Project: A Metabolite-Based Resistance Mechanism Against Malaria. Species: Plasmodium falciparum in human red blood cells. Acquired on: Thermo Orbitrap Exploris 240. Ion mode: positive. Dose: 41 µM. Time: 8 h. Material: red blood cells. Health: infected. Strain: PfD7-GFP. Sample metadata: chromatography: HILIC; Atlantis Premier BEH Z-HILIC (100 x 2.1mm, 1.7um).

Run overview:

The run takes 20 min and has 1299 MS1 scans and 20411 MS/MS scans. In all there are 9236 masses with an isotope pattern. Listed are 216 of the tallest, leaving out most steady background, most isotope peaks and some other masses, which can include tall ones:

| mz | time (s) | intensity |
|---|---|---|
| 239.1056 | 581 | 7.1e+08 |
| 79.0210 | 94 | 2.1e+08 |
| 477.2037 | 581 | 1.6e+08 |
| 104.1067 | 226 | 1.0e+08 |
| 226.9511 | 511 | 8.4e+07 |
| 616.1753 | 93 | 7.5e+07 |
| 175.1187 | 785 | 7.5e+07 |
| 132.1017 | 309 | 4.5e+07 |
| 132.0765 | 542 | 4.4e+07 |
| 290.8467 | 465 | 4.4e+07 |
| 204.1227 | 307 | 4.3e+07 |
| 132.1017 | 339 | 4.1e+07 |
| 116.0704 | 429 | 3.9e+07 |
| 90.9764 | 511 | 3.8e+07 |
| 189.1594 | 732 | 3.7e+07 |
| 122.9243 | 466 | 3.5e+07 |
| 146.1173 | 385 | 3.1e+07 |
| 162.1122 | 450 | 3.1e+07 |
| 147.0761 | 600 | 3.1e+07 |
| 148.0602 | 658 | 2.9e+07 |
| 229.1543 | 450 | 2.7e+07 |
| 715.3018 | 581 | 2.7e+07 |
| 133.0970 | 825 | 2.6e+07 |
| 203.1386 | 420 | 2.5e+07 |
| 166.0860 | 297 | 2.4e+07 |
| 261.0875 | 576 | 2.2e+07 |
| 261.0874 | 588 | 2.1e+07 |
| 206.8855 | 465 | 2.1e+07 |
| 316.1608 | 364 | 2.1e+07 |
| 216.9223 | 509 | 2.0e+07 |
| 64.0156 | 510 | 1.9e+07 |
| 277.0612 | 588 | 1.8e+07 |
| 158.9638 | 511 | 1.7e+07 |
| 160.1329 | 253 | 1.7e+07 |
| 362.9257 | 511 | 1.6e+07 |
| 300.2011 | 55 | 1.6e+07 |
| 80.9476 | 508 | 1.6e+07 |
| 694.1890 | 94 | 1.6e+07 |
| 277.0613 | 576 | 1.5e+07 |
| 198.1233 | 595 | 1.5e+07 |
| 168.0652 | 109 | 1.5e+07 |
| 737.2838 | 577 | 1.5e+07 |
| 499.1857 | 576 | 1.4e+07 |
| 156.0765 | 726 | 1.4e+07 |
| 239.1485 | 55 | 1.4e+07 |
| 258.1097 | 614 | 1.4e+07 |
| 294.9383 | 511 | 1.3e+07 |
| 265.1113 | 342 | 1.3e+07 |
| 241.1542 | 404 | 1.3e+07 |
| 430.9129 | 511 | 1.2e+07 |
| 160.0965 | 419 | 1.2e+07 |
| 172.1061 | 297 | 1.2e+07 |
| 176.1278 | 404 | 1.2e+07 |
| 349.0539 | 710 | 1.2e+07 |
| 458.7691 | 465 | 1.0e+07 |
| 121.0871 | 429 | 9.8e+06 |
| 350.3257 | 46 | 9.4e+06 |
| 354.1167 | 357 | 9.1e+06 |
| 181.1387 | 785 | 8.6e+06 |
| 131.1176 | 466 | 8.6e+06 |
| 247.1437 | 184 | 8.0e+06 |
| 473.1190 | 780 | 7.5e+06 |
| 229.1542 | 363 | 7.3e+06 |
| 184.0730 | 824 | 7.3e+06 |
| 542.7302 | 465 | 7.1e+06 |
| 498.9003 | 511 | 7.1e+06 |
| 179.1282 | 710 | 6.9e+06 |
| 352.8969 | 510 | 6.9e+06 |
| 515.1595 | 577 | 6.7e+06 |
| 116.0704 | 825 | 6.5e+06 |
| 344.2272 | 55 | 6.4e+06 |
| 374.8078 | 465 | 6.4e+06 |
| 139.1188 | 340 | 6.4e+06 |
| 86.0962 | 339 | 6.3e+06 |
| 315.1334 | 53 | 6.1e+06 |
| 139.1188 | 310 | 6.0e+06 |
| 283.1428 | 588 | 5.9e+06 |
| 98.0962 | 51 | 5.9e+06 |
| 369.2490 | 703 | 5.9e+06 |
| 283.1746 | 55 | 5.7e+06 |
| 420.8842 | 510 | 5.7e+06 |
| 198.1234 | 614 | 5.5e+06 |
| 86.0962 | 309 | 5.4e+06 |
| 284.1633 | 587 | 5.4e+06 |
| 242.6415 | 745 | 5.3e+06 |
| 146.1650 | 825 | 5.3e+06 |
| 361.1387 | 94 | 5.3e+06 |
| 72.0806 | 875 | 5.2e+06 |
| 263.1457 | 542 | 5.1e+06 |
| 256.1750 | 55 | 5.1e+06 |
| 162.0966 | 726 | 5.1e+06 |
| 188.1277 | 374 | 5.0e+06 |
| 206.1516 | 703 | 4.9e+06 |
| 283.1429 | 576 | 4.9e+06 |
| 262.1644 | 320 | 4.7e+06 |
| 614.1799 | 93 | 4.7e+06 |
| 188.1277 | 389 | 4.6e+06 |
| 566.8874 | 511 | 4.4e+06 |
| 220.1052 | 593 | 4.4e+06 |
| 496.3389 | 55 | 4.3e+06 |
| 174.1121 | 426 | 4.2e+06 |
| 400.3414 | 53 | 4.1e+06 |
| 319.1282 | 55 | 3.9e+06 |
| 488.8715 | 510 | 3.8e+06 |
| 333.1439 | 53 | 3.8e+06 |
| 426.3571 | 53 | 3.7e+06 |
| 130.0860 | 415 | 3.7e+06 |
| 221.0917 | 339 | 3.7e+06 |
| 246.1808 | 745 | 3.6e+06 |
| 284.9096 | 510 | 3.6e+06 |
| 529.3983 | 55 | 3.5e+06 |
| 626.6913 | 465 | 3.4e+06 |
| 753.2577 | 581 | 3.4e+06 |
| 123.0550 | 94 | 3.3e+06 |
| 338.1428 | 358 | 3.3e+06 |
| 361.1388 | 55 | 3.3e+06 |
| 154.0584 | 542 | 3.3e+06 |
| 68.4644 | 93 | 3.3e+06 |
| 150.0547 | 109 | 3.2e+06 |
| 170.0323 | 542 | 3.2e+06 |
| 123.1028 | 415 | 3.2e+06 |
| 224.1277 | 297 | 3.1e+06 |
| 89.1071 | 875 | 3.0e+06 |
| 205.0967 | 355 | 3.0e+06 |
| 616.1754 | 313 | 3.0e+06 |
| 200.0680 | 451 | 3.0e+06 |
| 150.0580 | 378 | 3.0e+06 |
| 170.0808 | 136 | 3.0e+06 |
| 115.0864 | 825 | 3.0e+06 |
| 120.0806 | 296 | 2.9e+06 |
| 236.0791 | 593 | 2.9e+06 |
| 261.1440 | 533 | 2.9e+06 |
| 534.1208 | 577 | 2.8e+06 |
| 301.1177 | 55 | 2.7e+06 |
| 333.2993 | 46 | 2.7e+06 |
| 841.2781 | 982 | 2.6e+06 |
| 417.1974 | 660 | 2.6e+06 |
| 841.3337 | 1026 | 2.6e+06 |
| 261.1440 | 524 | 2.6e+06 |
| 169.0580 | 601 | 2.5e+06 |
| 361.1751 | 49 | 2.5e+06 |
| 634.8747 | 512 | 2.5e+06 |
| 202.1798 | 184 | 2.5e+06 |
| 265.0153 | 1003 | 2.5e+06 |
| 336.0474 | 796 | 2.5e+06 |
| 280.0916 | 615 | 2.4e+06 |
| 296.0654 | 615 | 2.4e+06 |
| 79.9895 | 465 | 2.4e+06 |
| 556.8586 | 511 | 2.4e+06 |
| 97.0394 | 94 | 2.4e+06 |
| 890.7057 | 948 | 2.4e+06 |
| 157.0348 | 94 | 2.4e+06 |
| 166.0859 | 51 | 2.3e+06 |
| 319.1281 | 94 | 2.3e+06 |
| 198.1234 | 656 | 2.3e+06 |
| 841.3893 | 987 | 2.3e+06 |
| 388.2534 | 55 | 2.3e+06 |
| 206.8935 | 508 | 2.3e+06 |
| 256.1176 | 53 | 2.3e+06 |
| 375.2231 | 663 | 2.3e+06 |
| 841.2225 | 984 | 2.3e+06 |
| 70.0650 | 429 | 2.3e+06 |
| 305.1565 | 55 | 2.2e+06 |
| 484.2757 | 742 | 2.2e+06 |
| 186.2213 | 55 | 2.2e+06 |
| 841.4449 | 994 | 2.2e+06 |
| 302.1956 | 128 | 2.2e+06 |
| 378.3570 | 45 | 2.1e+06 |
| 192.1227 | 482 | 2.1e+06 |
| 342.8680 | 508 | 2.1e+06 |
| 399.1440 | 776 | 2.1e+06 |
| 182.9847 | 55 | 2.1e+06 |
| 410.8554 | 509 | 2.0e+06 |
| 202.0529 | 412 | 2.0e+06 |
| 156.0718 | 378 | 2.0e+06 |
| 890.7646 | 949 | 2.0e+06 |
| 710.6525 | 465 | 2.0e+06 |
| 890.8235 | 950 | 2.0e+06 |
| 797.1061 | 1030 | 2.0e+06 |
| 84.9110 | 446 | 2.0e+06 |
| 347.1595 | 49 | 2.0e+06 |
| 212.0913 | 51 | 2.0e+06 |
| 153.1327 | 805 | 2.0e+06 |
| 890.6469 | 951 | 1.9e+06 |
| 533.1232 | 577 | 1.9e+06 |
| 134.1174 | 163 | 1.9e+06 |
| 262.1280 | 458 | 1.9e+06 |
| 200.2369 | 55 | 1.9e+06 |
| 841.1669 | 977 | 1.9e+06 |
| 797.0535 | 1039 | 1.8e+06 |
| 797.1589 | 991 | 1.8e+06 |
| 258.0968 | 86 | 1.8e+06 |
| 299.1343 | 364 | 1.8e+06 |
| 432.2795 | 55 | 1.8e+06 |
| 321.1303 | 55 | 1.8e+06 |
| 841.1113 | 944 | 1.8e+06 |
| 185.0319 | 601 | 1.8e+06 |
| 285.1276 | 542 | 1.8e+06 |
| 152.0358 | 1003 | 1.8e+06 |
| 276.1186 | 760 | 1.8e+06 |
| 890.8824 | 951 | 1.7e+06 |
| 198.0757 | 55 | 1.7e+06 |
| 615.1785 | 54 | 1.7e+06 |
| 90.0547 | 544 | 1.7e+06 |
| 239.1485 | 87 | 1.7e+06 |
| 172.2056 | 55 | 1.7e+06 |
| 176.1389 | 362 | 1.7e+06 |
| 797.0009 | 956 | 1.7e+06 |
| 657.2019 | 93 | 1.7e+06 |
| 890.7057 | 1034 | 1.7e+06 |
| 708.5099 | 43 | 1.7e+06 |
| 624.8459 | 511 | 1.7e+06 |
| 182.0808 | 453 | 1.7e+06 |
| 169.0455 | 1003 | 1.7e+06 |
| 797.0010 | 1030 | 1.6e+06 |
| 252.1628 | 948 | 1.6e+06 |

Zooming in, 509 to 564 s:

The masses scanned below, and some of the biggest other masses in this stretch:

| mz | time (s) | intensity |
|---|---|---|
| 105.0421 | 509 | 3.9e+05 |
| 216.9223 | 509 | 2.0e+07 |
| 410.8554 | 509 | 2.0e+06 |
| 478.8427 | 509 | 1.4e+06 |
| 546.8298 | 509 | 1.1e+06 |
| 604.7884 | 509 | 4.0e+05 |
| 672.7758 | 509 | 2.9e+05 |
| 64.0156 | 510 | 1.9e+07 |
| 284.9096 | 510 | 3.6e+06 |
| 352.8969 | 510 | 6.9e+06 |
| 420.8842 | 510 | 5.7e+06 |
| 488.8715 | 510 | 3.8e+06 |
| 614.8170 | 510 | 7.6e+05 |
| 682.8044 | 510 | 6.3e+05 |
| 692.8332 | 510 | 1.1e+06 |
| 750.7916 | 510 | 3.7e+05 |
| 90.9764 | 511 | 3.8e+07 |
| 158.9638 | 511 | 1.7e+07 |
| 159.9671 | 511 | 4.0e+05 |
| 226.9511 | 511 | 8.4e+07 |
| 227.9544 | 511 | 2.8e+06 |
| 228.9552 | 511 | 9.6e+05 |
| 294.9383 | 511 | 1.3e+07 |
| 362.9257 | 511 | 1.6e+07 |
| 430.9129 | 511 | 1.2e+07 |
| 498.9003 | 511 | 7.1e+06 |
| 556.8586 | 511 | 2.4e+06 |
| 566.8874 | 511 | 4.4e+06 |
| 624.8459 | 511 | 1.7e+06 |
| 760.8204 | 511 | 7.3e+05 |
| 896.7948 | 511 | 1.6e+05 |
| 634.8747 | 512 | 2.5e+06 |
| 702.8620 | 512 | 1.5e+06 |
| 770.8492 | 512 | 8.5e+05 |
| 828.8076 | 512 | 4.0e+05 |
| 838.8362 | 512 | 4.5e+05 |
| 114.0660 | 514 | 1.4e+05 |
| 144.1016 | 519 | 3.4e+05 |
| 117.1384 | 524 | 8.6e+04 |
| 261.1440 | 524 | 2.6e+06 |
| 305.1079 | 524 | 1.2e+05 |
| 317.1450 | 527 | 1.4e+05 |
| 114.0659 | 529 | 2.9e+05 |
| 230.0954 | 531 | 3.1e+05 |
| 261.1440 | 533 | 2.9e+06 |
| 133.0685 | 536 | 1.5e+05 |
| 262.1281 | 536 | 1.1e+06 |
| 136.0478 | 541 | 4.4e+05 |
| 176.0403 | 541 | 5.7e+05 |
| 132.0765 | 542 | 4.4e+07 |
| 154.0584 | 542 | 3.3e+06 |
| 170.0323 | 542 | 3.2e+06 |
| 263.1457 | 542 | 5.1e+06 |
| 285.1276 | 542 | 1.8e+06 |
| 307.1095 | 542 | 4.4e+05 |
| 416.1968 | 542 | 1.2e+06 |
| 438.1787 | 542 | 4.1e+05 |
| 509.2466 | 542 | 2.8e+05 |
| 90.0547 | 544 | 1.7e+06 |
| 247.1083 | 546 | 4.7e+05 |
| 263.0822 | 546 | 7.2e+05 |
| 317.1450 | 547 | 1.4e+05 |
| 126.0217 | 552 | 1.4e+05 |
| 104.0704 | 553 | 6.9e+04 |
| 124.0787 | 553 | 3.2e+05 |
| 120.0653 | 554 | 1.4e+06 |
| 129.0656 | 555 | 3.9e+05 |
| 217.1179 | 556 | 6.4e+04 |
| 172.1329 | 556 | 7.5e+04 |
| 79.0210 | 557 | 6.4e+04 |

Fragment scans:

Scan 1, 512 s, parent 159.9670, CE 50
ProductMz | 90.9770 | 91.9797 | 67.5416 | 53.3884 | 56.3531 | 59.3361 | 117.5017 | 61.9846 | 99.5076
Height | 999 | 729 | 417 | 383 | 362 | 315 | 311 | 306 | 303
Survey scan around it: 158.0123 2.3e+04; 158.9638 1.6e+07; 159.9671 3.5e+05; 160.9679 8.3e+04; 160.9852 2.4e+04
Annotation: Reads as inorganic or metal-containing ion. A better scan would help confirm this.

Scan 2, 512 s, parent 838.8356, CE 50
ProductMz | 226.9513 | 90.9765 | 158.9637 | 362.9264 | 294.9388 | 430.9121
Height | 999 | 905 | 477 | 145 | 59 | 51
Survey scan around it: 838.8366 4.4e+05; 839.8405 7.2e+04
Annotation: Reads as salt cluster ion. A better scan would help confirm this.

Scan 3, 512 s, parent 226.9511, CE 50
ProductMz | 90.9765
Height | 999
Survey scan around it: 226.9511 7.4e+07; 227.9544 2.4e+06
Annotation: Reads as salt cluster ion.

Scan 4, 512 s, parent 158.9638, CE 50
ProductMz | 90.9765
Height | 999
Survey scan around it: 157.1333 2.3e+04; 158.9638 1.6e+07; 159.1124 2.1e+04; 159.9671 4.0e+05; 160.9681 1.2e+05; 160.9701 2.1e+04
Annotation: Reads as salt cluster ion.

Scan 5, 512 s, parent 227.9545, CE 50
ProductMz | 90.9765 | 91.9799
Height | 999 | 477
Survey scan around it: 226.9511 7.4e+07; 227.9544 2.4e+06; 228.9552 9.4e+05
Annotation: Reads as inorganic or metal-containing ion.

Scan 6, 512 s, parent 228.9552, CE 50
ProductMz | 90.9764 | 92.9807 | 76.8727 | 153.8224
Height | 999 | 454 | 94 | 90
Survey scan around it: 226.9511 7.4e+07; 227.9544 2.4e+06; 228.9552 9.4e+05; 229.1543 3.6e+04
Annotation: Reads as inorganic or metal-containing ion.

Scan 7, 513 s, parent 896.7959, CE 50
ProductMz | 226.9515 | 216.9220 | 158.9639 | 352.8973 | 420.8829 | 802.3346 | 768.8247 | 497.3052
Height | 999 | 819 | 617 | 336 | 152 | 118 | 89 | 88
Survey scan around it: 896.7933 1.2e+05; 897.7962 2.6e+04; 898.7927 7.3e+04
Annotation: Reads as salt cluster ion (C12H12O24ClNa14+).

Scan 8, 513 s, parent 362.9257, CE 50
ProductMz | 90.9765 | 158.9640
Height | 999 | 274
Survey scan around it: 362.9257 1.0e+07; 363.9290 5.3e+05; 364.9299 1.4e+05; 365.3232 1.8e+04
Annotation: Reads as salt cluster ion.

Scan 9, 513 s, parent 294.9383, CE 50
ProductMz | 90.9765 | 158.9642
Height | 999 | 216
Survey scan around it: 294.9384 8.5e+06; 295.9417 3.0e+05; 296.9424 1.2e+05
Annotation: Reads as salt cluster ion.

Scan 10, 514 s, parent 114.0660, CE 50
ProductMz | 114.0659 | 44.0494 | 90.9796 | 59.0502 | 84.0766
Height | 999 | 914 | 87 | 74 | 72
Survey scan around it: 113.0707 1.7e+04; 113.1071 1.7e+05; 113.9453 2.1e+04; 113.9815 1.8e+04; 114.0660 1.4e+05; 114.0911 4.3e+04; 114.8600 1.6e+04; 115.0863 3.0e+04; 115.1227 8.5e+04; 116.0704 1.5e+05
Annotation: Likely formula C4H7N3O ([M+H]+, ion C4H8N3O+).
Assigned peaks: 114.0659 C4H8N3O+ precursor; 44.0494 C2H6N+ (loss of C2H2N2O)
Ranked candidates for C4H7N3O [M+H]+: Creatinine, CN1CC(=O)NC1=N: 0.37; other: 0.63

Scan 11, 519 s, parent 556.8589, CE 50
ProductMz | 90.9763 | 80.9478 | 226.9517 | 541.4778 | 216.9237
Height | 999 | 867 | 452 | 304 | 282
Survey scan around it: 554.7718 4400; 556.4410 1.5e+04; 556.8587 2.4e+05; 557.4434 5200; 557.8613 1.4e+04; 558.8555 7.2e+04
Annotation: Reads as inorganic or metal-containing ion.

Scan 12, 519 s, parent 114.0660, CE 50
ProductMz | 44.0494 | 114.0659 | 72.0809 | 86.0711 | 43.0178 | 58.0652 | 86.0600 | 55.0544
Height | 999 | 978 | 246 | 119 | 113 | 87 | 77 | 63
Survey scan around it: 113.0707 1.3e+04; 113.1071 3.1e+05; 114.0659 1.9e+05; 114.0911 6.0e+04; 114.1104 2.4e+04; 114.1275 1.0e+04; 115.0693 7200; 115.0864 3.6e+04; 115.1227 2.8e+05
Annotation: Likely Creatinine, CN1CC(=O)NC1=N (C4H7N3O, [M+H]+). Class: Carboxylic acids and derivatives.
Assigned peaks: 114.0659 C4H8N3O+ precursor; 86.0711 C3H8N3+ (loss of CO); 58.0652 C3H8N+ (loss of CN2O); 44.0494 C2H6N+ (loss of C2H2N2O); 43.0178 C2H3O+ (loss of C2H5N3)
Ranked candidates for C4H7N3O [M+H]+: Creatinine, CN1CC(=O)NC1=N: 0.87; other: 0.13

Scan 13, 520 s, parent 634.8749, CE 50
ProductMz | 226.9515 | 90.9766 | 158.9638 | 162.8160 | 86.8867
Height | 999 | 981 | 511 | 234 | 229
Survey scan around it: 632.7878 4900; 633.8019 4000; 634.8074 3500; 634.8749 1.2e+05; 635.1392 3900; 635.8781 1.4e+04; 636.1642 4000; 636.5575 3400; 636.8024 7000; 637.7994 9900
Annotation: Reads as salt cluster ion.

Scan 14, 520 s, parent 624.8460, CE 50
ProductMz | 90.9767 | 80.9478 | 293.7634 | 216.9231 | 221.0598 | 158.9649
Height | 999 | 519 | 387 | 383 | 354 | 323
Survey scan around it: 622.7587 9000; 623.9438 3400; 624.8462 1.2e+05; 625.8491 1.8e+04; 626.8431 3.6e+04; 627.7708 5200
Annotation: Reads as inorganic or metal-containing ion.

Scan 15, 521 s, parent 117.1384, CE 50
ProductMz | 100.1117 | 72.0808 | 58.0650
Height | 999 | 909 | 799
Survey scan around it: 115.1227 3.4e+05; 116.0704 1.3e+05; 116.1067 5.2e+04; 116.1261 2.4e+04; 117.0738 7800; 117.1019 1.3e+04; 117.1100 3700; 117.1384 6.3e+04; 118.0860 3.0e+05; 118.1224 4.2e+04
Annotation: Likely formula C6H16N2 ([M+H]+, ion C6H17N2+). Class: Organonitrogen compounds.
Assigned peaks: 100.1117 C6H14N+ (loss of NH3); 72.0808 C4H10N+ (loss of C2H7N); 58.0650 C3H8N+ (loss of C3H9N)

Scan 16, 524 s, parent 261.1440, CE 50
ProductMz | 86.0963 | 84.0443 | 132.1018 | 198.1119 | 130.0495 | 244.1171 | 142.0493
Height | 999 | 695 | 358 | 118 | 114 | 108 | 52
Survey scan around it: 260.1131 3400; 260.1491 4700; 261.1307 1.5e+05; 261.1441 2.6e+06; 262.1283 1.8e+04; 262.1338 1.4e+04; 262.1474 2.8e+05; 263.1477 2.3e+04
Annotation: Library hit: gamma-Glutamylleucine; C11H20N2O5; [M+H]+; CC(C)CC(NC(=O)CCC(N)C(=O)O)C(=O)O. No standard was run, so an isomer is possible. Class: Carboxylic acids and derivatives.
Assigned peaks: 244.1171 C11H18NO5+ (loss of NH3); 198.1119 C10H16NO3+ (loss of CH5NO2); 142.0493 C6H8NO3+; 132.1018 C6H14NO2+; 130.0495 C5H8NO3+; 86.0963 C5H12N+; 84.0443 C4H6NO+

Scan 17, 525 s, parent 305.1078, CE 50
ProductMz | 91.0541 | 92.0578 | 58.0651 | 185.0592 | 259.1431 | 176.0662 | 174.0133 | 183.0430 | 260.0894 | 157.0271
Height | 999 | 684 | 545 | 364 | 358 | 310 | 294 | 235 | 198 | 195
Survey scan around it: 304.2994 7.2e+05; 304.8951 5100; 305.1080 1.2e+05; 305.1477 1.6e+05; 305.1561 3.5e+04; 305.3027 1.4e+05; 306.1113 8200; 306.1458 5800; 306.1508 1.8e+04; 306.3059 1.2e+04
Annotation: Elutes with scan 16, and together they fit one molecule, C11H20N2O5, as [M+H]+ there and [M+2Na-H]+ here. Without that clue: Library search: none. Formula: undetermined. Neutral losses: C5H7NO3 to 176.0662. Fragments with one fitting formula: 91.0541 C7H7+, 58.0651 C3H8N+. The spectrum may be mixed.

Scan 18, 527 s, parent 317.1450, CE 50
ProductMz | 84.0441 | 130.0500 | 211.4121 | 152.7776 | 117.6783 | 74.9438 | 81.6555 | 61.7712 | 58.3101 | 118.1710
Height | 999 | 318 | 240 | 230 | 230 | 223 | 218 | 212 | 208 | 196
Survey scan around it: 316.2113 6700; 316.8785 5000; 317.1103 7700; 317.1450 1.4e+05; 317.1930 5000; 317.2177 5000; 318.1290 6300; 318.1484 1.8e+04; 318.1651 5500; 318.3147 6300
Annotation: Ion formula C12H21N4O6+; adduct and structure open. Much of the strong signal is not assigned to this ion.

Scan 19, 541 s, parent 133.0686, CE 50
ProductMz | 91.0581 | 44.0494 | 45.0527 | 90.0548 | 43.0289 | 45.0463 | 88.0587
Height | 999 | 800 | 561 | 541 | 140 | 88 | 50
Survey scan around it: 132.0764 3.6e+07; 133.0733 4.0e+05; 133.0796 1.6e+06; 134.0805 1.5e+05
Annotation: Ion formula C5H10NO3+; adduct and structure open. What was isolated is the M+1 isotope of that ion. The spectrum may be mixed.

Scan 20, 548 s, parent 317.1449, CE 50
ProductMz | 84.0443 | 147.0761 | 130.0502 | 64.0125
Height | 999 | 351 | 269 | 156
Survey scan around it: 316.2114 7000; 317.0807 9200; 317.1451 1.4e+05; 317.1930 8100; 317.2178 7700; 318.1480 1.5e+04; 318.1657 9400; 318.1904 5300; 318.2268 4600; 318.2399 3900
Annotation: Ion formula C12H21N4O6+; adduct and structure open.
Assigned peaks: 147.0761 C5H11N2O3+; 130.0502 C5H8NO3+; 84.0443 C4H6NO+
Ranked candidates for C12H20N4O6 [M+H]+: CC(=O)NC(CCC(N)=O)C(=O)NC(CCC(N)=O)C(=O)O: 0.15; other: 0.85

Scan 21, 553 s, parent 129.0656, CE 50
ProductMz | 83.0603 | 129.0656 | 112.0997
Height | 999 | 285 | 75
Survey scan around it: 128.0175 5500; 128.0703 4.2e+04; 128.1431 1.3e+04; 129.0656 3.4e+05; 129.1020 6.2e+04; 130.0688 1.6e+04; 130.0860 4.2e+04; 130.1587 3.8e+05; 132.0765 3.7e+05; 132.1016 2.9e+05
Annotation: Likely formula C5H8N2O2 ([M+H]+, ion C5H9N2O2+). Class: Carboxylic acids and derivatives.
Assigned peaks: 129.0656 C5H9N2O2+ precursor; 83.0603 C4H7N2+ (loss of CH2O2)
Ranked candidates for C5H8N2O2 [M+H]+: 3-methyl-4,5-dihydro-1H-pyrazole-5-carboxylic acid, CC1=NNC(C(=O)O)C1: 0.10; 2-Amino-4-cyanobutanoic acid, N#CCCC(N)C(=O)O: 0.06; 2-methyl-4,5-dihydro-1H-imidazole-5-carboxylic acid, CC1=NCC(C(=O)O)N1: 0.05; 1,4,5,6-tetrahydropyridazine-6-carboxylic acid, O=C(O)C1CCC=NN1: 0.04; other: 0.75

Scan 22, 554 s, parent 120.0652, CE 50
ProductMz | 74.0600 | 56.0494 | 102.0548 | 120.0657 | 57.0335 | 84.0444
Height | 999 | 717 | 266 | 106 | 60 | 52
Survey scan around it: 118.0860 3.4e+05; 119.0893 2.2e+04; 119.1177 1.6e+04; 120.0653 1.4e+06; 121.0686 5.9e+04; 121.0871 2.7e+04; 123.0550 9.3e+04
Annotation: Likely formula C4H9NO3 ([M+H]+, ion C4H10NO3+). Class: Carboxylic acids and derivatives.
Assigned peaks: 120.0657 C4H10NO3+ precursor; 102.0548 C4H8NO2+ (loss of H2O); 84.0444 C4H6NO+ (loss of 2 H2O); 74.0600 C3H8NO+ (loss of CH2O2); 57.0335 C3H5O+ (loss of CH5NO2); 56.0494 C3H6N+ (loss of CH2O2 + H2O)
Ranked candidates for C4H9NO3 [M+H]+: threonine, CC(O)C(N)C(=O)O: 0.16; other: 0.84

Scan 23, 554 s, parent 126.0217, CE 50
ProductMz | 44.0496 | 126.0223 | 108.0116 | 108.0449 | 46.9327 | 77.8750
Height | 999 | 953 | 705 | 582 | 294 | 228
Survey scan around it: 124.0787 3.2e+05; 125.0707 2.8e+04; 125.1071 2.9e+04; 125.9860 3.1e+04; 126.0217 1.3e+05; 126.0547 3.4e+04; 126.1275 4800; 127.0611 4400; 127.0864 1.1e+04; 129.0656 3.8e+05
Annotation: C2H7NO3S, seen as [M+H]+; assigned to Taurine, NCCS(=O)(=O)O. Class: Organic sulfonic acids and derivatives.
Assigned peaks: 126.0223 C2H8NO3S+ precursor; 108.0116 C2H6NO2S+ (loss of H2O); 44.0496 C2H6N+ (loss of H2O3S)
Ranked candidates for C2H7NO3S [M+H]+: Taurine, NCCS(=O)(=O)O: 0.94; other: 0.06

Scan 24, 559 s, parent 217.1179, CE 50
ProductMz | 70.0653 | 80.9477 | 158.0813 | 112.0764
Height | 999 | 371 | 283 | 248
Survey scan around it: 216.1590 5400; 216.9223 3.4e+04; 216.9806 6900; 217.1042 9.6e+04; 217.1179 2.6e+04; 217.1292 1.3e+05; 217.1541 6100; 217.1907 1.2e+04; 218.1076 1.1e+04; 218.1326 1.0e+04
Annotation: Likely formula C9H16N2O4 ([M+H]+, ion C9H17N2O4+). Class: Carboxylic acids and derivatives. The spectrum may be mixed.
Assigned peaks: 158.0813 C7H12NO3+ (loss of C2H5NO); 112.0764 C6H10NO+; 70.0653 C4H8N+
Ranked candidates for C9H16N2O4 [M+H]+: 2,5-Bis(acetylamino)pentanoic acid, CC(=O)NCCCC(NC(C)=O)C(=O)O: 0.37; other: 0.63

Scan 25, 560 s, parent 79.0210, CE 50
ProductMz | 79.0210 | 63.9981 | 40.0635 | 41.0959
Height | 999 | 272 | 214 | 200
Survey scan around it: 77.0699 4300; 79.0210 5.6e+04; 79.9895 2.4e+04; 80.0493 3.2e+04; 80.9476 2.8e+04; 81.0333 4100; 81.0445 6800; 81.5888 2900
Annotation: Ion formula C2H7OS+; adduct and structure open. A better scan would help confirm this.

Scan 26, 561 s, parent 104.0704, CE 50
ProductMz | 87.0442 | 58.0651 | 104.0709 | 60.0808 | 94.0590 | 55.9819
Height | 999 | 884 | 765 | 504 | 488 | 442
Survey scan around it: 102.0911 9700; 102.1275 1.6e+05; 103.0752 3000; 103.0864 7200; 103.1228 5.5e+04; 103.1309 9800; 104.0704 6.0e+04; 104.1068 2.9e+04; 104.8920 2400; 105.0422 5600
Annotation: Ion formula C4H10NO2+; adduct and structure open.
Assigned peaks: 104.0709 C4H10NO2+ precursor; 87.0442 C4H7O2+ (loss of NH3); 60.0808 C3H10N+ (loss of CO2); 58.0651 C3H8N+ (loss of CH2O2)

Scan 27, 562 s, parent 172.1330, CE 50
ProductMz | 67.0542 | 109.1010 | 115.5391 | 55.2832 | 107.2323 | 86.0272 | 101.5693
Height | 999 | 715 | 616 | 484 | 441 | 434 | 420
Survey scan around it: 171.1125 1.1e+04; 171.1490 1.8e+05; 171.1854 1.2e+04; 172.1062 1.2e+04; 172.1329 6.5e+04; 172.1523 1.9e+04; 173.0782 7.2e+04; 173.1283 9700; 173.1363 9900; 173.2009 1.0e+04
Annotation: Ion formula C9H18NO2+; adduct and structure open. Much of the strong signal is not assigned to this ion.

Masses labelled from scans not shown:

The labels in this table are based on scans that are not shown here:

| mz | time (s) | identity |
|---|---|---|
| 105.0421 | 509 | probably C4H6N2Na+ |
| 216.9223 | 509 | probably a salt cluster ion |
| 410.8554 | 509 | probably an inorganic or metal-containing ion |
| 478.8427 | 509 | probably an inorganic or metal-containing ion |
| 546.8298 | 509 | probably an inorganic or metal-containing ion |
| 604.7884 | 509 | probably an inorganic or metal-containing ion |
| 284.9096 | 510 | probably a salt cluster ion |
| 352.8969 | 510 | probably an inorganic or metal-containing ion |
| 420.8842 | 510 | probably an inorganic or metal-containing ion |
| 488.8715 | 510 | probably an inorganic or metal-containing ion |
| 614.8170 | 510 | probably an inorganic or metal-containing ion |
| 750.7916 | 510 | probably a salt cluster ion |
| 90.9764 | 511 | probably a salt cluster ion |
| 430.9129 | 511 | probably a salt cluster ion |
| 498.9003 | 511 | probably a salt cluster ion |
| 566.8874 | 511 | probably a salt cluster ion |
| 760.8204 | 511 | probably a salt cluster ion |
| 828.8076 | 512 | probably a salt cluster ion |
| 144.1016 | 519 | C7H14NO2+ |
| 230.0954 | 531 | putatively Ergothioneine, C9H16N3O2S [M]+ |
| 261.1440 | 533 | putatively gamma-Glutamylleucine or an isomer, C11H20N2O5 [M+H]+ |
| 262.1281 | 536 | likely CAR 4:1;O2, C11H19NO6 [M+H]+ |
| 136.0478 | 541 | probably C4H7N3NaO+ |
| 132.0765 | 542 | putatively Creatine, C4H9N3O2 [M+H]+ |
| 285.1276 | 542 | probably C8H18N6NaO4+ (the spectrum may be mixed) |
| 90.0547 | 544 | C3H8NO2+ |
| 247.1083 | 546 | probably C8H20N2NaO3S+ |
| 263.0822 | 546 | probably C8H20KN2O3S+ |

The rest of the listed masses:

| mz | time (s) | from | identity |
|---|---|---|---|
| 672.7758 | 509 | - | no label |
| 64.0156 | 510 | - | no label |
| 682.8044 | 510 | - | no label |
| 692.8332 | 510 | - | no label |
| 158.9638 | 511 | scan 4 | probably a salt cluster ion |
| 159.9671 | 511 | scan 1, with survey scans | probably an isotope peak of 158.9638 |
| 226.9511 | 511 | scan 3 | probably a salt cluster ion |
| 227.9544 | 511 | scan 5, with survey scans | probably an isotope peak of 226.9511 |
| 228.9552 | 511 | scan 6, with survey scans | probably an isotope peak of 226.9511 |
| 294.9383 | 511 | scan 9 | probably a salt cluster ion |
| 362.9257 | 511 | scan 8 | probably a salt cluster ion |
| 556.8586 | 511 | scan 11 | probably an inorganic or metal-containing ion |
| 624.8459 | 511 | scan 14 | probably an inorganic or metal-containing ion |
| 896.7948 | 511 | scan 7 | probably a salt cluster ion |
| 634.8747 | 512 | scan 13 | probably a salt cluster ion |
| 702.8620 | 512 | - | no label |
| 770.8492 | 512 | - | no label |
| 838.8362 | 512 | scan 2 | probably a salt cluster ion |
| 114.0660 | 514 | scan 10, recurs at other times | probably C4H7N3O [M+H]+ (perhaps background, or a peak's tail) |
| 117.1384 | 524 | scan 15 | probably C6H16N2 [M+H]+ |
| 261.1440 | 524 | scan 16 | putatively gamma-Glutamylleucine or an isomer, C11H20N2O5 [M+H]+ |
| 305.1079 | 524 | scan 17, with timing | probably [M+2Na-H]+ of the molecule that gives 261.1440 (putatively gamma-Glutamylleucine or an isomer) |
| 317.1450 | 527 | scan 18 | probably C12H21N4O6+ (the spectrum may be mixed) |
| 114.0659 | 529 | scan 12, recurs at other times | likely Creatinine, C4H7N3O [M+H]+ (perhaps background, or a peak's tail) |
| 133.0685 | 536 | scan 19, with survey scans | probably an isotope peak of 132.0656 |
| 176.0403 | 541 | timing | probably [M+2Na-H]+ of the molecule that gives 132.0765 (putatively Creatine) |
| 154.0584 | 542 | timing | probably [M+Na]+ of the molecule that gives 132.0765 (putatively Creatine) |
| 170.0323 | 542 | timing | probably [M+K]+ of the molecule that gives 132.0765 (putatively Creatine) |
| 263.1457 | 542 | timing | probably [2M+H]+ of the molecule that gives 132.0765 (putatively Creatine) |
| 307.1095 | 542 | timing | probably [M+2Na-H]+ of the molecule that gives 285.1276 (C8H18N6O4) |
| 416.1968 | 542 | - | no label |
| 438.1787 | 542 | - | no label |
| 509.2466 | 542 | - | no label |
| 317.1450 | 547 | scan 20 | C12H21N4O6+ |
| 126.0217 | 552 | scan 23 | Taurine, C2H7NO3S [M+H]+ |
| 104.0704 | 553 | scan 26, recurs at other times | C4H10NO2+ (perhaps background, or a peak's tail) |
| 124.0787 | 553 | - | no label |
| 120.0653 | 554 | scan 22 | probably C4H9NO3 [M+H]+ |
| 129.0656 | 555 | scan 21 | probably C5H8N2O2 [M+H]+ |
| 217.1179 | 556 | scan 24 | probably C9H16N2O4 [M+H]+ (the spectrum may be mixed) |
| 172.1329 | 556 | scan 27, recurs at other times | probably C9H18NO2+ (the spectrum may be mixed) (perhaps background, or a peak's tail) |
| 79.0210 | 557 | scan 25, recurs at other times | probably C2H7OS+ (perhaps background, or a peak's tail) |

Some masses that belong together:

- At 524 s, 2 masses probably come from one molecule, putatively gamma-Glutamylleucine or an isomer (C11H20N2O5): 261.1440 [M+H]+ and 305.1079 [M+2Na-H]+.
- At 542 s, 5 masses probably come from one molecule, putatively Creatine (C4H9N3O2): 132.0765 [M+H]+, 154.0584 [M+Na]+, 170.0323 [M+K]+, 176.0403 [M+2Na-H]+ and 263.1457 [2M+H]+.
- At 542 s, 2 masses probably come from one molecule, C8H18N6O4: 285.1276 [M+Na]+ and 307.1095 [M+2Na-H]+.